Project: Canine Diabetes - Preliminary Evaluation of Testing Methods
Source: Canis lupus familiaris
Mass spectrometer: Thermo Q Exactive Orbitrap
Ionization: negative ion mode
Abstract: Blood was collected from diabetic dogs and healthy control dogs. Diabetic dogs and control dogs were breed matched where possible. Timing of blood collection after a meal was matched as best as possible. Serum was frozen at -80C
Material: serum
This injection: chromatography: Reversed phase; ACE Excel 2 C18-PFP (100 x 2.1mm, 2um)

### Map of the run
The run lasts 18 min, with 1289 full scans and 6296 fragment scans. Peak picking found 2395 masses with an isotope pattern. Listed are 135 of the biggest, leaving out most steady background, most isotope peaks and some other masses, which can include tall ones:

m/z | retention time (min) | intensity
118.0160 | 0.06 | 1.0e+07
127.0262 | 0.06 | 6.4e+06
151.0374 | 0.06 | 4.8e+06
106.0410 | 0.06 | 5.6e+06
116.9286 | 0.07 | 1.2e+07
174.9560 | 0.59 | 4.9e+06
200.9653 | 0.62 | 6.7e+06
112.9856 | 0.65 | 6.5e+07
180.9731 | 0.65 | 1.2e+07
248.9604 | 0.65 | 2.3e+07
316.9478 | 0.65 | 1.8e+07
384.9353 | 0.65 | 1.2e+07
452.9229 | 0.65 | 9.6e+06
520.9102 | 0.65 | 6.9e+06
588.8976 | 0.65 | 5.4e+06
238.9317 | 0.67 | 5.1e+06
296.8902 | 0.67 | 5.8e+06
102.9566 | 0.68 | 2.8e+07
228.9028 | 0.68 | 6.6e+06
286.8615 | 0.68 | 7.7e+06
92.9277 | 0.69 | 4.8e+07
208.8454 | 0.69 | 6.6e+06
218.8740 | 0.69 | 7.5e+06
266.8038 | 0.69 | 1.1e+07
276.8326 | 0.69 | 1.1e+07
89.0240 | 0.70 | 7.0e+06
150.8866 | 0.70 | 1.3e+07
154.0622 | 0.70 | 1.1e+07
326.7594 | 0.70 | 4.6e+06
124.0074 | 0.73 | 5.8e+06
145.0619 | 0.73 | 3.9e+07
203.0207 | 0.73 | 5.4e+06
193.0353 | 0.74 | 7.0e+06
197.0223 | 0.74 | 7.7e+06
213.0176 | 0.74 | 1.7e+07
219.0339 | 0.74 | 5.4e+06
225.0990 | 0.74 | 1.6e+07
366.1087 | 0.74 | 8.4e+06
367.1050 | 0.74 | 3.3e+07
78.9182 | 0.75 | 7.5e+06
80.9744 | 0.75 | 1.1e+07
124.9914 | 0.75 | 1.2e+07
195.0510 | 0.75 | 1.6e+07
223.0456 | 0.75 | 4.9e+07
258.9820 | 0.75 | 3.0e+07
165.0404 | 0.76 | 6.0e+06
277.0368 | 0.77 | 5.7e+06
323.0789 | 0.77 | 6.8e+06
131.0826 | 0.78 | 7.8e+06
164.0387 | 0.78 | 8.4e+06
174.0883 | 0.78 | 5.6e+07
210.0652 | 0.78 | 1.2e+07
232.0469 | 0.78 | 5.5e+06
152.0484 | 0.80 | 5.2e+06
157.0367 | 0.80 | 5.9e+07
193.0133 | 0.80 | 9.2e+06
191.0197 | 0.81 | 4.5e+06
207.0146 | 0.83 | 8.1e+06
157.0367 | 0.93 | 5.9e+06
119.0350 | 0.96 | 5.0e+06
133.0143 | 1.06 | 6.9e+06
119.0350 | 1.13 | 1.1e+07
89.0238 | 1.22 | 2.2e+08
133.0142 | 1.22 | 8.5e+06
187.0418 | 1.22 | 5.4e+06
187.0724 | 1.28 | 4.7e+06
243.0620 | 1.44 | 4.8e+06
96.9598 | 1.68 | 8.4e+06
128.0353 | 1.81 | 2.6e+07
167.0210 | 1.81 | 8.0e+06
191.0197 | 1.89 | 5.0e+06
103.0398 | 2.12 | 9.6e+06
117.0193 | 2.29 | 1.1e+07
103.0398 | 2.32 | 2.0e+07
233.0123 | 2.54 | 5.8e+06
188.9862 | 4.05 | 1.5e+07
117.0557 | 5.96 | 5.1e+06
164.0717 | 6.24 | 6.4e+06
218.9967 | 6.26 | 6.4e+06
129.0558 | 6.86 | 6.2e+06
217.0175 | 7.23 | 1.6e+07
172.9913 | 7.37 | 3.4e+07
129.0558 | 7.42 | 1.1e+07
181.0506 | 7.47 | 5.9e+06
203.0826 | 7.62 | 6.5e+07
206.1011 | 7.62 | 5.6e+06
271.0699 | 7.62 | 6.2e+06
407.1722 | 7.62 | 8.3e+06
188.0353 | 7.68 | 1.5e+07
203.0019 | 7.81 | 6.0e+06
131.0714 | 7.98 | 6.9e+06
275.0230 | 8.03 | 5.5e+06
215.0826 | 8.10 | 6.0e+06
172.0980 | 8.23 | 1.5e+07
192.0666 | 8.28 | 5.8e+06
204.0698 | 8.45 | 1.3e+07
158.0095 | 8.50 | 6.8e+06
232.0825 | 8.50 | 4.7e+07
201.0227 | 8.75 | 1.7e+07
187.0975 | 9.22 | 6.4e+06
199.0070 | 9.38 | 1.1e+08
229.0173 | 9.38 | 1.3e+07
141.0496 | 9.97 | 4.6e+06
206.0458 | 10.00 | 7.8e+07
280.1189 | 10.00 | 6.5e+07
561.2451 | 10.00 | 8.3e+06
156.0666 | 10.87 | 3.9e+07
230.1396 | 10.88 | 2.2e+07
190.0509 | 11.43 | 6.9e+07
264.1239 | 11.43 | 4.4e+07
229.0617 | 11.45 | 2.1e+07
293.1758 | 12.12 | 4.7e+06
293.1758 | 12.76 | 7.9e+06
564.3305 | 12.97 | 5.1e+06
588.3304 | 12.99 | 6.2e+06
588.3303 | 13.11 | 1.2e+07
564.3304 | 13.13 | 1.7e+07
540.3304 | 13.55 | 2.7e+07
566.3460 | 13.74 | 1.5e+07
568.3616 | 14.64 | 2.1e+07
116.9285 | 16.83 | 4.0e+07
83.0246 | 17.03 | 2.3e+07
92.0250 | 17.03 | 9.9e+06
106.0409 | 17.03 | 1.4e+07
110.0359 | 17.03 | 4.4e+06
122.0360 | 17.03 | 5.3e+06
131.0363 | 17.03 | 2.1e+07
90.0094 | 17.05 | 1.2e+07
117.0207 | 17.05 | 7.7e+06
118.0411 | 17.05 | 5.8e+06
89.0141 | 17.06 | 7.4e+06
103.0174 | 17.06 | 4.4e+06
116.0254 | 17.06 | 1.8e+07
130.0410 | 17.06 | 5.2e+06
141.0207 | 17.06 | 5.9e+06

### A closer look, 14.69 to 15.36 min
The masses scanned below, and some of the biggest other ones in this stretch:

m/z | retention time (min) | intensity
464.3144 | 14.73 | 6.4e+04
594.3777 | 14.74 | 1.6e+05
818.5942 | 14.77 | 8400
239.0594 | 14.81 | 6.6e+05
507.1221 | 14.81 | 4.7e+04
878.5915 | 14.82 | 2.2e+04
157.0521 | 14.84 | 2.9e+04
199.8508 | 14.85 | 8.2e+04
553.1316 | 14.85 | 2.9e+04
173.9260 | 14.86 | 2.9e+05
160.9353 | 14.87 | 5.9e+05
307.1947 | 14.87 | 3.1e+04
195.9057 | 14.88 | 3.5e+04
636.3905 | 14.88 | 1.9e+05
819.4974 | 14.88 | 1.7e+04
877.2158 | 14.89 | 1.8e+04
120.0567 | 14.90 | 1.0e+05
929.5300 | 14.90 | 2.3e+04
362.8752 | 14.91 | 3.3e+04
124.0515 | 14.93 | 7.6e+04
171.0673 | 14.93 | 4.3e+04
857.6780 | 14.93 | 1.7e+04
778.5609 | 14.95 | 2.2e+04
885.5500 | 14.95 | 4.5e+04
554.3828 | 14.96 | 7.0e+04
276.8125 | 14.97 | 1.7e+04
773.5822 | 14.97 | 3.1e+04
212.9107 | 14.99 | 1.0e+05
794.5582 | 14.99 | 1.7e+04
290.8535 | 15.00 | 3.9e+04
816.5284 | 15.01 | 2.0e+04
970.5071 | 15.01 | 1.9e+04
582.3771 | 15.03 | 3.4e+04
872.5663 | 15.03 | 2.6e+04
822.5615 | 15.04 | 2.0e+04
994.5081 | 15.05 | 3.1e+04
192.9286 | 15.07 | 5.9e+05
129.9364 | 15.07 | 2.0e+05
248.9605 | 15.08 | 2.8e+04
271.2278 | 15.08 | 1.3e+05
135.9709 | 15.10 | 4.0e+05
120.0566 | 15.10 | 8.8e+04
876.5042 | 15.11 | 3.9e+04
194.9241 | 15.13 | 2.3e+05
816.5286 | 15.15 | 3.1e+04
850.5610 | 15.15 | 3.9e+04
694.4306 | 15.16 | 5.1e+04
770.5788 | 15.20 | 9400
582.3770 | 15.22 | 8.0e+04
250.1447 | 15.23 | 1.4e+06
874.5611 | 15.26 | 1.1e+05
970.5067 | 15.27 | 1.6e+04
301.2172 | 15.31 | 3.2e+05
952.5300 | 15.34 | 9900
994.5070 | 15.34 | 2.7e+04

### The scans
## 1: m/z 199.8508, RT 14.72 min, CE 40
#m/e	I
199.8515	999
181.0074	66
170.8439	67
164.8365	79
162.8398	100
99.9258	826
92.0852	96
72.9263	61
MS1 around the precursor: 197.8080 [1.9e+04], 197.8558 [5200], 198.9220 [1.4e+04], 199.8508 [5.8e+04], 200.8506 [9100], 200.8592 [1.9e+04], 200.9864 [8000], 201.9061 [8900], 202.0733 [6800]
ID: Likely inorganic or metal-containing ion. This scan alone may not settle the call. (p = 0.78)

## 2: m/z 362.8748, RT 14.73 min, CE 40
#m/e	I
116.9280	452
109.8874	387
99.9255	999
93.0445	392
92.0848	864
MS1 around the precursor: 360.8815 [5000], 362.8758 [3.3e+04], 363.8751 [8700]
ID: Likely inorganic or metal-containing ion. This scan alone may not settle the call. (p = 0.78)

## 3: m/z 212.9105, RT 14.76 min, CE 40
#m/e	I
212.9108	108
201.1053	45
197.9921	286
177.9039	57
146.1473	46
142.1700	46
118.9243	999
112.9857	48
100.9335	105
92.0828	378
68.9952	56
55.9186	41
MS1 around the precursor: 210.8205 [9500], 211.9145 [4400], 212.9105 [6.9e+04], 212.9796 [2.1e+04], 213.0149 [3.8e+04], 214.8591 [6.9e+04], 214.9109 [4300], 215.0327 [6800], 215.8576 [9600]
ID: Likely inorganic or metal-containing ion. (p = 0.80)

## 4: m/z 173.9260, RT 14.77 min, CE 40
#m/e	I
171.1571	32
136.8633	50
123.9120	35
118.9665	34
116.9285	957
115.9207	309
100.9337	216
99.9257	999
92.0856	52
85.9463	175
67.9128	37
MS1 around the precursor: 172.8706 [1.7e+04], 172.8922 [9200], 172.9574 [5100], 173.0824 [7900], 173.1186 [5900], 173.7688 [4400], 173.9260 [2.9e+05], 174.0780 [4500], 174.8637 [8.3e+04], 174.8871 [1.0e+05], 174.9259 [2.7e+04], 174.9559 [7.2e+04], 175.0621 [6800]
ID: Likely inorganic or metal-containing ion. (p = 0.80)

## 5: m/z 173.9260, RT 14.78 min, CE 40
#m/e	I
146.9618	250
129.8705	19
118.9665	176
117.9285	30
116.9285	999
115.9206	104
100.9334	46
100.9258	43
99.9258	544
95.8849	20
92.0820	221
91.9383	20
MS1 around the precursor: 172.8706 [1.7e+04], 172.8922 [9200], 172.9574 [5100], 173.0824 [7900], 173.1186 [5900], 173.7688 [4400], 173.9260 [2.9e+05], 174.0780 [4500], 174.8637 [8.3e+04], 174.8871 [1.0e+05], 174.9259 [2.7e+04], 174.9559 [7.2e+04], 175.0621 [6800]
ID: Likely inorganic or metal-containing ion. (p = 0.80)

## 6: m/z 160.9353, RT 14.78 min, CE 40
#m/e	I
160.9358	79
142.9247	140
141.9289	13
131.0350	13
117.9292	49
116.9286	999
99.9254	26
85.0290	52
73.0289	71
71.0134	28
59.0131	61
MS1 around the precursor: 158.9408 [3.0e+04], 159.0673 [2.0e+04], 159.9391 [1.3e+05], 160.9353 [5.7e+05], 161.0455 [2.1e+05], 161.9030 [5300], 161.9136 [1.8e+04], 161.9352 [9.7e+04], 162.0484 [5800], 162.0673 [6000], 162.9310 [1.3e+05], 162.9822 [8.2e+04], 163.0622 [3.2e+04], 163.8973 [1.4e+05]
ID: Likely inorganic or metal-containing ion. (p = 0.80)

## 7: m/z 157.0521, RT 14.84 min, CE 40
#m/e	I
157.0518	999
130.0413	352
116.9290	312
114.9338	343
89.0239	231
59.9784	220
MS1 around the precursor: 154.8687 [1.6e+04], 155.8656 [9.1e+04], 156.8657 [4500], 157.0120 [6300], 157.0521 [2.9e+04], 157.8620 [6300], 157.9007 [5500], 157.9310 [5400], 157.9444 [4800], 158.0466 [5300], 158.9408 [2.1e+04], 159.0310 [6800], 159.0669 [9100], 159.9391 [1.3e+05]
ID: Precursor loses HCN to 130.0413. Best ion formula, uncertain: C8H5N4-. This scan alone may not settle the call.

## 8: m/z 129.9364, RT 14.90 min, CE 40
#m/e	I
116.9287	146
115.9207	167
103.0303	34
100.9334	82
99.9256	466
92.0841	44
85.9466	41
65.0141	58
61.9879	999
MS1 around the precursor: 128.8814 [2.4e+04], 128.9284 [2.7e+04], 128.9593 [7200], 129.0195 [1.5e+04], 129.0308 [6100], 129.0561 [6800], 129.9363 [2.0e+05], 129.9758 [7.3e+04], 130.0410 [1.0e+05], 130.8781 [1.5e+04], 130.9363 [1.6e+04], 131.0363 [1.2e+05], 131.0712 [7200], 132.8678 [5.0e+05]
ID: Likely inorganic or metal-containing ion. (p = 0.80)

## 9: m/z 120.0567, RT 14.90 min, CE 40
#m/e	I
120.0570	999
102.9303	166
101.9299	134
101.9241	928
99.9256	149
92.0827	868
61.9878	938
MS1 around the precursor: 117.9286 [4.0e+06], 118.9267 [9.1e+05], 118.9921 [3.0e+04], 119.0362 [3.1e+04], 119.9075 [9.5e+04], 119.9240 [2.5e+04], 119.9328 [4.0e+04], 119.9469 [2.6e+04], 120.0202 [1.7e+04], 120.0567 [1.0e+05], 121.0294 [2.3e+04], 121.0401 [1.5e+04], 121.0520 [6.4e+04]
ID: Likely inorganic or metal-containing ion. (p = 0.80) The spectrum may be mixed.

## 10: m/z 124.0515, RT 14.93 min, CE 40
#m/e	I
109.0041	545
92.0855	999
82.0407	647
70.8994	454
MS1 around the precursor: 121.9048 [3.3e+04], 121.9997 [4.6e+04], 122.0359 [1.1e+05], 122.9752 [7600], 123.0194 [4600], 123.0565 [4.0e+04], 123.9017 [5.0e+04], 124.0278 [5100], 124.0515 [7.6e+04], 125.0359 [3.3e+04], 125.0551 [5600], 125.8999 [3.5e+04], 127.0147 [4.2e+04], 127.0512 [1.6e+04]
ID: Precursor loses C2H2O to 82.0407. Likely formula C5H7N3O ([M-H]-, ion C5H6N3O-).

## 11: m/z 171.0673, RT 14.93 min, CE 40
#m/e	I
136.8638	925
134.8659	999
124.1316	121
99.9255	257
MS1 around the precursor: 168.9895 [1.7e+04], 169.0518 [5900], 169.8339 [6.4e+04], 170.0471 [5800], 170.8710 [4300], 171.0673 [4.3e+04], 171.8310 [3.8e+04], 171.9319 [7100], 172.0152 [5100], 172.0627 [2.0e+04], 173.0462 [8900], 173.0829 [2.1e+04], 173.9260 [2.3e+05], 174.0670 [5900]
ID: Likely inorganic or metal-containing ion. (p = 0.80)

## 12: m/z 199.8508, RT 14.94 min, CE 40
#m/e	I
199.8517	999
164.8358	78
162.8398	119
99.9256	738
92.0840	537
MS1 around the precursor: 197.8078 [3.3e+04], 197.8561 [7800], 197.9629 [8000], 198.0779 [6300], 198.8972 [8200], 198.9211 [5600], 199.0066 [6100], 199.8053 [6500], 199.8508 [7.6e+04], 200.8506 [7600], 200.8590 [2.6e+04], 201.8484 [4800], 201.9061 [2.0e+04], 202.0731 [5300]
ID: Likely inorganic or metal-containing ion. (p = 0.80)

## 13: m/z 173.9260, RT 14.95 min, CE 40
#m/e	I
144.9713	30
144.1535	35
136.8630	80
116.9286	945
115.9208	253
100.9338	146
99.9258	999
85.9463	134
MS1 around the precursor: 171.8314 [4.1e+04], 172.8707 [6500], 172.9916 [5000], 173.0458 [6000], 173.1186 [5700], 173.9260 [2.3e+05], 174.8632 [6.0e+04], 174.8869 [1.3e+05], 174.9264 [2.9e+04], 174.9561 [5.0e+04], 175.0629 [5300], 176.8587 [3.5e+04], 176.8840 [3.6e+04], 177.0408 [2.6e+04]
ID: Likely inorganic or metal-containing ion. (p = 0.80)

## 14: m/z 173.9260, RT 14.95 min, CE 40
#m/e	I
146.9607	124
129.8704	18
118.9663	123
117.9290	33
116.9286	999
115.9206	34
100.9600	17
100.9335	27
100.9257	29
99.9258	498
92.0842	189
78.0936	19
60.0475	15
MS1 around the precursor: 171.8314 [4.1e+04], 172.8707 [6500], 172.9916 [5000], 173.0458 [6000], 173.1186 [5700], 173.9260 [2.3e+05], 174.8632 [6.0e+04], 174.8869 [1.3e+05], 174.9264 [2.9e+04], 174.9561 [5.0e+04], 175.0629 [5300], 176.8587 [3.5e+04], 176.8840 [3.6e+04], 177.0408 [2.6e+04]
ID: Likely inorganic or metal-containing ion. (p = 0.80)

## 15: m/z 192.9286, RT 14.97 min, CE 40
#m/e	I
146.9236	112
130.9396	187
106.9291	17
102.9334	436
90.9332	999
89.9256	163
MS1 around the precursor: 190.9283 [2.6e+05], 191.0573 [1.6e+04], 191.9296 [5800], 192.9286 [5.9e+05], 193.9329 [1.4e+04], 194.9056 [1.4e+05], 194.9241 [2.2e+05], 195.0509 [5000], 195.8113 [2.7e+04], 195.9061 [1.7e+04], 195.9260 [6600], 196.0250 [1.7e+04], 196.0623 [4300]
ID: Likely inorganic or metal-containing ion. (p = 0.80)

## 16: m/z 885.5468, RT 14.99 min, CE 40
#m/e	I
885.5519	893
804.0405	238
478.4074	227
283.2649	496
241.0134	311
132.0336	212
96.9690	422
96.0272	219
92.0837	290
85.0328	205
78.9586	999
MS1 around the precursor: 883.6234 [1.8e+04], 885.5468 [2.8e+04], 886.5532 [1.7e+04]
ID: Fragments: 283.2649 C18H35O2-, 96.9690 H2O4P-, 78.9586 O3P-. Probably PI 38:4, C47H83O13P, as [M-H]-. (p = 0.75)

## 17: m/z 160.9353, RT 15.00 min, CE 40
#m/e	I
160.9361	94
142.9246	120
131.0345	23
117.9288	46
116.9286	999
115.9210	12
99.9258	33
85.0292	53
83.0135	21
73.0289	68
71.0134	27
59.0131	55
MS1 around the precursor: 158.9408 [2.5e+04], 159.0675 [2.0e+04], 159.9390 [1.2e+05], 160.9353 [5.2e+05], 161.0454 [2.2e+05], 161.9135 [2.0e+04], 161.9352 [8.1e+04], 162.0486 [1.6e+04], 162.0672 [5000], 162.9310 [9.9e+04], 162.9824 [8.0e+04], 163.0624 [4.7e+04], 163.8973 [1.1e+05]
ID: Likely inorganic or metal-containing ion. (p = 0.80)

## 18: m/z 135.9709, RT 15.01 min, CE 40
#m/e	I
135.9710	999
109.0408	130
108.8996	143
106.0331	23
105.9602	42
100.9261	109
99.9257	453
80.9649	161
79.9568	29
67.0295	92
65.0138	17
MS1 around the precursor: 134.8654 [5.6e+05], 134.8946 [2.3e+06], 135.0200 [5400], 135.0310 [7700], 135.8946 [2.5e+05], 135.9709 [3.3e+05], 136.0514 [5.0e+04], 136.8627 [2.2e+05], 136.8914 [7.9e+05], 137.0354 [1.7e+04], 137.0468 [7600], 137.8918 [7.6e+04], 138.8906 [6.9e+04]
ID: Assigned product ions: 105.9602 CNO3S-, 80.9649 HO3S-. Likely formula C2H3NO4S ([M-H]-, ion C2H2NO4S-).

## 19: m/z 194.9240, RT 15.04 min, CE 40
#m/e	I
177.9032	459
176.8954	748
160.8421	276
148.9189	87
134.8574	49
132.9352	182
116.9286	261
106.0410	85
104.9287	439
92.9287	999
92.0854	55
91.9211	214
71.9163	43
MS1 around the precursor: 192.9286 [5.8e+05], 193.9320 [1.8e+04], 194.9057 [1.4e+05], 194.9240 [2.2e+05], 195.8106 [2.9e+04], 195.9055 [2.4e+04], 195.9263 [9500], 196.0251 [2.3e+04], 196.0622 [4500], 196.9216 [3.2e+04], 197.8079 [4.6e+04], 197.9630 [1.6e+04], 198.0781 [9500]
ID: Likely inorganic or metal-containing ion. (p = 0.80)

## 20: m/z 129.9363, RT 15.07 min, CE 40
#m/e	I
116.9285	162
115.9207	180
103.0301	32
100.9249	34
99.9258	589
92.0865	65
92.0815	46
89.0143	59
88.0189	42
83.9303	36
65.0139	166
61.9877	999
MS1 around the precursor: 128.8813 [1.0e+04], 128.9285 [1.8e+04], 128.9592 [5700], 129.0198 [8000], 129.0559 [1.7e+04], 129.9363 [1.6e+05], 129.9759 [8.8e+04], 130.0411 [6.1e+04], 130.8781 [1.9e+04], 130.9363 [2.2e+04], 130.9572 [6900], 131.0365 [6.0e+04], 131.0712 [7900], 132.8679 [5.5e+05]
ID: Likely inorganic or metal-containing ion. (p = 0.80)

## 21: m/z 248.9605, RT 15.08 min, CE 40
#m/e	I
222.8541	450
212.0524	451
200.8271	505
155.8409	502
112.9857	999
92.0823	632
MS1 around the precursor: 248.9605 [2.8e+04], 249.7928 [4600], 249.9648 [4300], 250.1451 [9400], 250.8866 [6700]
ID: Likely inorganic or metal-containing ion. (p = 0.65)

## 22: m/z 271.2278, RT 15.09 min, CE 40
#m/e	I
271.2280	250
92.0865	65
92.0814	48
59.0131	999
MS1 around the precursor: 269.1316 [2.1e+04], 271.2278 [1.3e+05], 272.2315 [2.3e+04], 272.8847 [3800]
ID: Tentatively 3-Hydroxyhexadecanoic acid, CCCCCCCCCCCCCC(O)CC(=O)O or a related isomer (C16H32O3, [M-H]-). (p = 0.54).
Candidates for C16H32O3 [M-H]-, with the chance of each:
3-Hydroxyhexadecanoic acid, CCCCCCCCCCCCCC(O)CC(=O)O (0.22)
not listed (0.78)

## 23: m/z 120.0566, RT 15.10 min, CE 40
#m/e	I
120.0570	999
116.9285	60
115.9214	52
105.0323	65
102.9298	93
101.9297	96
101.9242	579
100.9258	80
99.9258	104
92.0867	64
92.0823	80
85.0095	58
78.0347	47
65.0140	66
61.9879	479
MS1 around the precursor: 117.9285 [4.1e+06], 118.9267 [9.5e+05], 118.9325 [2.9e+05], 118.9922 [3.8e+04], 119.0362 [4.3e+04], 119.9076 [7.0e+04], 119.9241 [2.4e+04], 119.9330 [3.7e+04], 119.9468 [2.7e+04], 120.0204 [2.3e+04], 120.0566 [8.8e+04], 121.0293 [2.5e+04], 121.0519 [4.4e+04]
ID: Likely inorganic or metal-containing ion. (p = 0.80) The spectrum may be mixed.

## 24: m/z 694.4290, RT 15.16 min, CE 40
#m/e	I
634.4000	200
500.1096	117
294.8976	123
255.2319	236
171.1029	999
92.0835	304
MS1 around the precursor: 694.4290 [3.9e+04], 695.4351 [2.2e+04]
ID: Tentatively the lipid PC 25:1;O (C33H64NO9P, [M+HCOO]-). This scan alone may not settle the call. (p = 0.54)

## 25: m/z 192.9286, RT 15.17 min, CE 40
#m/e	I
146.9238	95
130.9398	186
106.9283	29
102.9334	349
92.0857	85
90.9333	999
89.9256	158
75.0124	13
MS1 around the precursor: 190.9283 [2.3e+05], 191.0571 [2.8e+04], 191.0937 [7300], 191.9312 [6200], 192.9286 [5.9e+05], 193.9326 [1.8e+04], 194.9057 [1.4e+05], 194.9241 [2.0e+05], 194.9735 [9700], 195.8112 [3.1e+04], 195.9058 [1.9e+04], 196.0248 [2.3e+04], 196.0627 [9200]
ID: Likely inorganic or metal-containing ion. (p = 0.80)

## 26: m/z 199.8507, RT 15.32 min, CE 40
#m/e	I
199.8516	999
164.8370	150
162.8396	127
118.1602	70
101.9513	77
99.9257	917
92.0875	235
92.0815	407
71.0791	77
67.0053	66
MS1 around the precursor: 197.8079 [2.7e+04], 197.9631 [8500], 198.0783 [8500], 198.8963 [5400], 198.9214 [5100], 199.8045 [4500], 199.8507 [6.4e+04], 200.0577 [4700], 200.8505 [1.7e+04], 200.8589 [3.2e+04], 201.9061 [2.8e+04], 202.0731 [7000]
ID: Likely inorganic or metal-containing ion. (p = 0.80)

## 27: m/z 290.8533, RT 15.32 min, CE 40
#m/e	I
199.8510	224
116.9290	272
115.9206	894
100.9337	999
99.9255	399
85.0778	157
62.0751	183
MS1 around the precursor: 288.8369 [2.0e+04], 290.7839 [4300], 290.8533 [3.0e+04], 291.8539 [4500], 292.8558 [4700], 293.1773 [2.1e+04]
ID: Likely inorganic or metal-containing ion. (p = 0.80)

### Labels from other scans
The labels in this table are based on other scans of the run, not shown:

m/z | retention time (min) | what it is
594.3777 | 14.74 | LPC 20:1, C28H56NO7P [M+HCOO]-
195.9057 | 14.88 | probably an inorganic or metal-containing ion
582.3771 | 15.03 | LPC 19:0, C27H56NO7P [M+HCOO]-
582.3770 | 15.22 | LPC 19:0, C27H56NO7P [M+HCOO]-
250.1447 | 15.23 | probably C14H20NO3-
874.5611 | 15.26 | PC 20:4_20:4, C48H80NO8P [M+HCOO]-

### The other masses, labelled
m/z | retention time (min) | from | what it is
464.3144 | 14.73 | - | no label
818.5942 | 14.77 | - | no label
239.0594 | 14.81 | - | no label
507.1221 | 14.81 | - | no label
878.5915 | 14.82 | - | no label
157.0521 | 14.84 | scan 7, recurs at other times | tentatively C8H5N4- (perhaps background, or a peak's tail)
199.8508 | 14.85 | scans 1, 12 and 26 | probably an inorganic or metal-containing ion
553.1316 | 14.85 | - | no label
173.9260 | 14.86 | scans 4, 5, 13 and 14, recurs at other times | probably an inorganic or metal-containing ion (perhaps background, or a peak's tail)
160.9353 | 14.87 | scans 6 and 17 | probably an inorganic or metal-containing ion
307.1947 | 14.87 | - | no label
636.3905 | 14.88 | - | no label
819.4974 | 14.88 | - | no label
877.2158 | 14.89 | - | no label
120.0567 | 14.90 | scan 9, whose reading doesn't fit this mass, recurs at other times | no label (perhaps background, or a peak's tail)
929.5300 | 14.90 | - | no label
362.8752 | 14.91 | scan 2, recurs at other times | probably an inorganic or metal-containing ion (perhaps background, or a peak's tail)
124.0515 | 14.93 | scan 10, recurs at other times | probably C5H7N3O [M-H]- (perhaps background, or a peak's tail)
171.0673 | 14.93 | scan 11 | probably an inorganic or metal-containing ion
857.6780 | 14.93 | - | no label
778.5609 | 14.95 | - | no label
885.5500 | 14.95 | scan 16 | likely PI 38:4, C47H83O13P [M-H]-
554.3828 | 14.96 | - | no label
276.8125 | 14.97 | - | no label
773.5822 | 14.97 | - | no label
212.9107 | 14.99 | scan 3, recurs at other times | probably an inorganic or metal-containing ion (perhaps background, or a peak's tail)
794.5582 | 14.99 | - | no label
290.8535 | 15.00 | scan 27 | probably an inorganic or metal-containing ion
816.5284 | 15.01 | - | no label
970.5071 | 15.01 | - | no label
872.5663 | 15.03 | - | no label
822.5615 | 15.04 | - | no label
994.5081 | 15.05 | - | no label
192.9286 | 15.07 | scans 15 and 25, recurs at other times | probably an inorganic or metal-containing ion (perhaps background, or a peak's tail)
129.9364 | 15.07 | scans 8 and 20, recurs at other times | probably an inorganic or metal-containing ion (perhaps background, or a peak's tail)
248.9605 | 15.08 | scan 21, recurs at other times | probably an inorganic or metal-containing ion (perhaps background, or a peak's tail)
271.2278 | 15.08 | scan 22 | tentatively 3-Hydroxyhexadecanoic acid or an isomer, C16H32O3 [M-H]-
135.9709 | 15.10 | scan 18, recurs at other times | probably C2H3NO4S [M-H]- (perhaps background, or a peak's tail)
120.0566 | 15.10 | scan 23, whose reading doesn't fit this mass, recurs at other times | no label (perhaps background, or a peak's tail)
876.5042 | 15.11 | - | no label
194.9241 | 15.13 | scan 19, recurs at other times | probably an inorganic or metal-containing ion (perhaps background, or a peak's tail)
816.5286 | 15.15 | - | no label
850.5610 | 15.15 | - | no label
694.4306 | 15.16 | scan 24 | tentatively PC 25:1;O, C33H64NO9P [M+HCOO]-
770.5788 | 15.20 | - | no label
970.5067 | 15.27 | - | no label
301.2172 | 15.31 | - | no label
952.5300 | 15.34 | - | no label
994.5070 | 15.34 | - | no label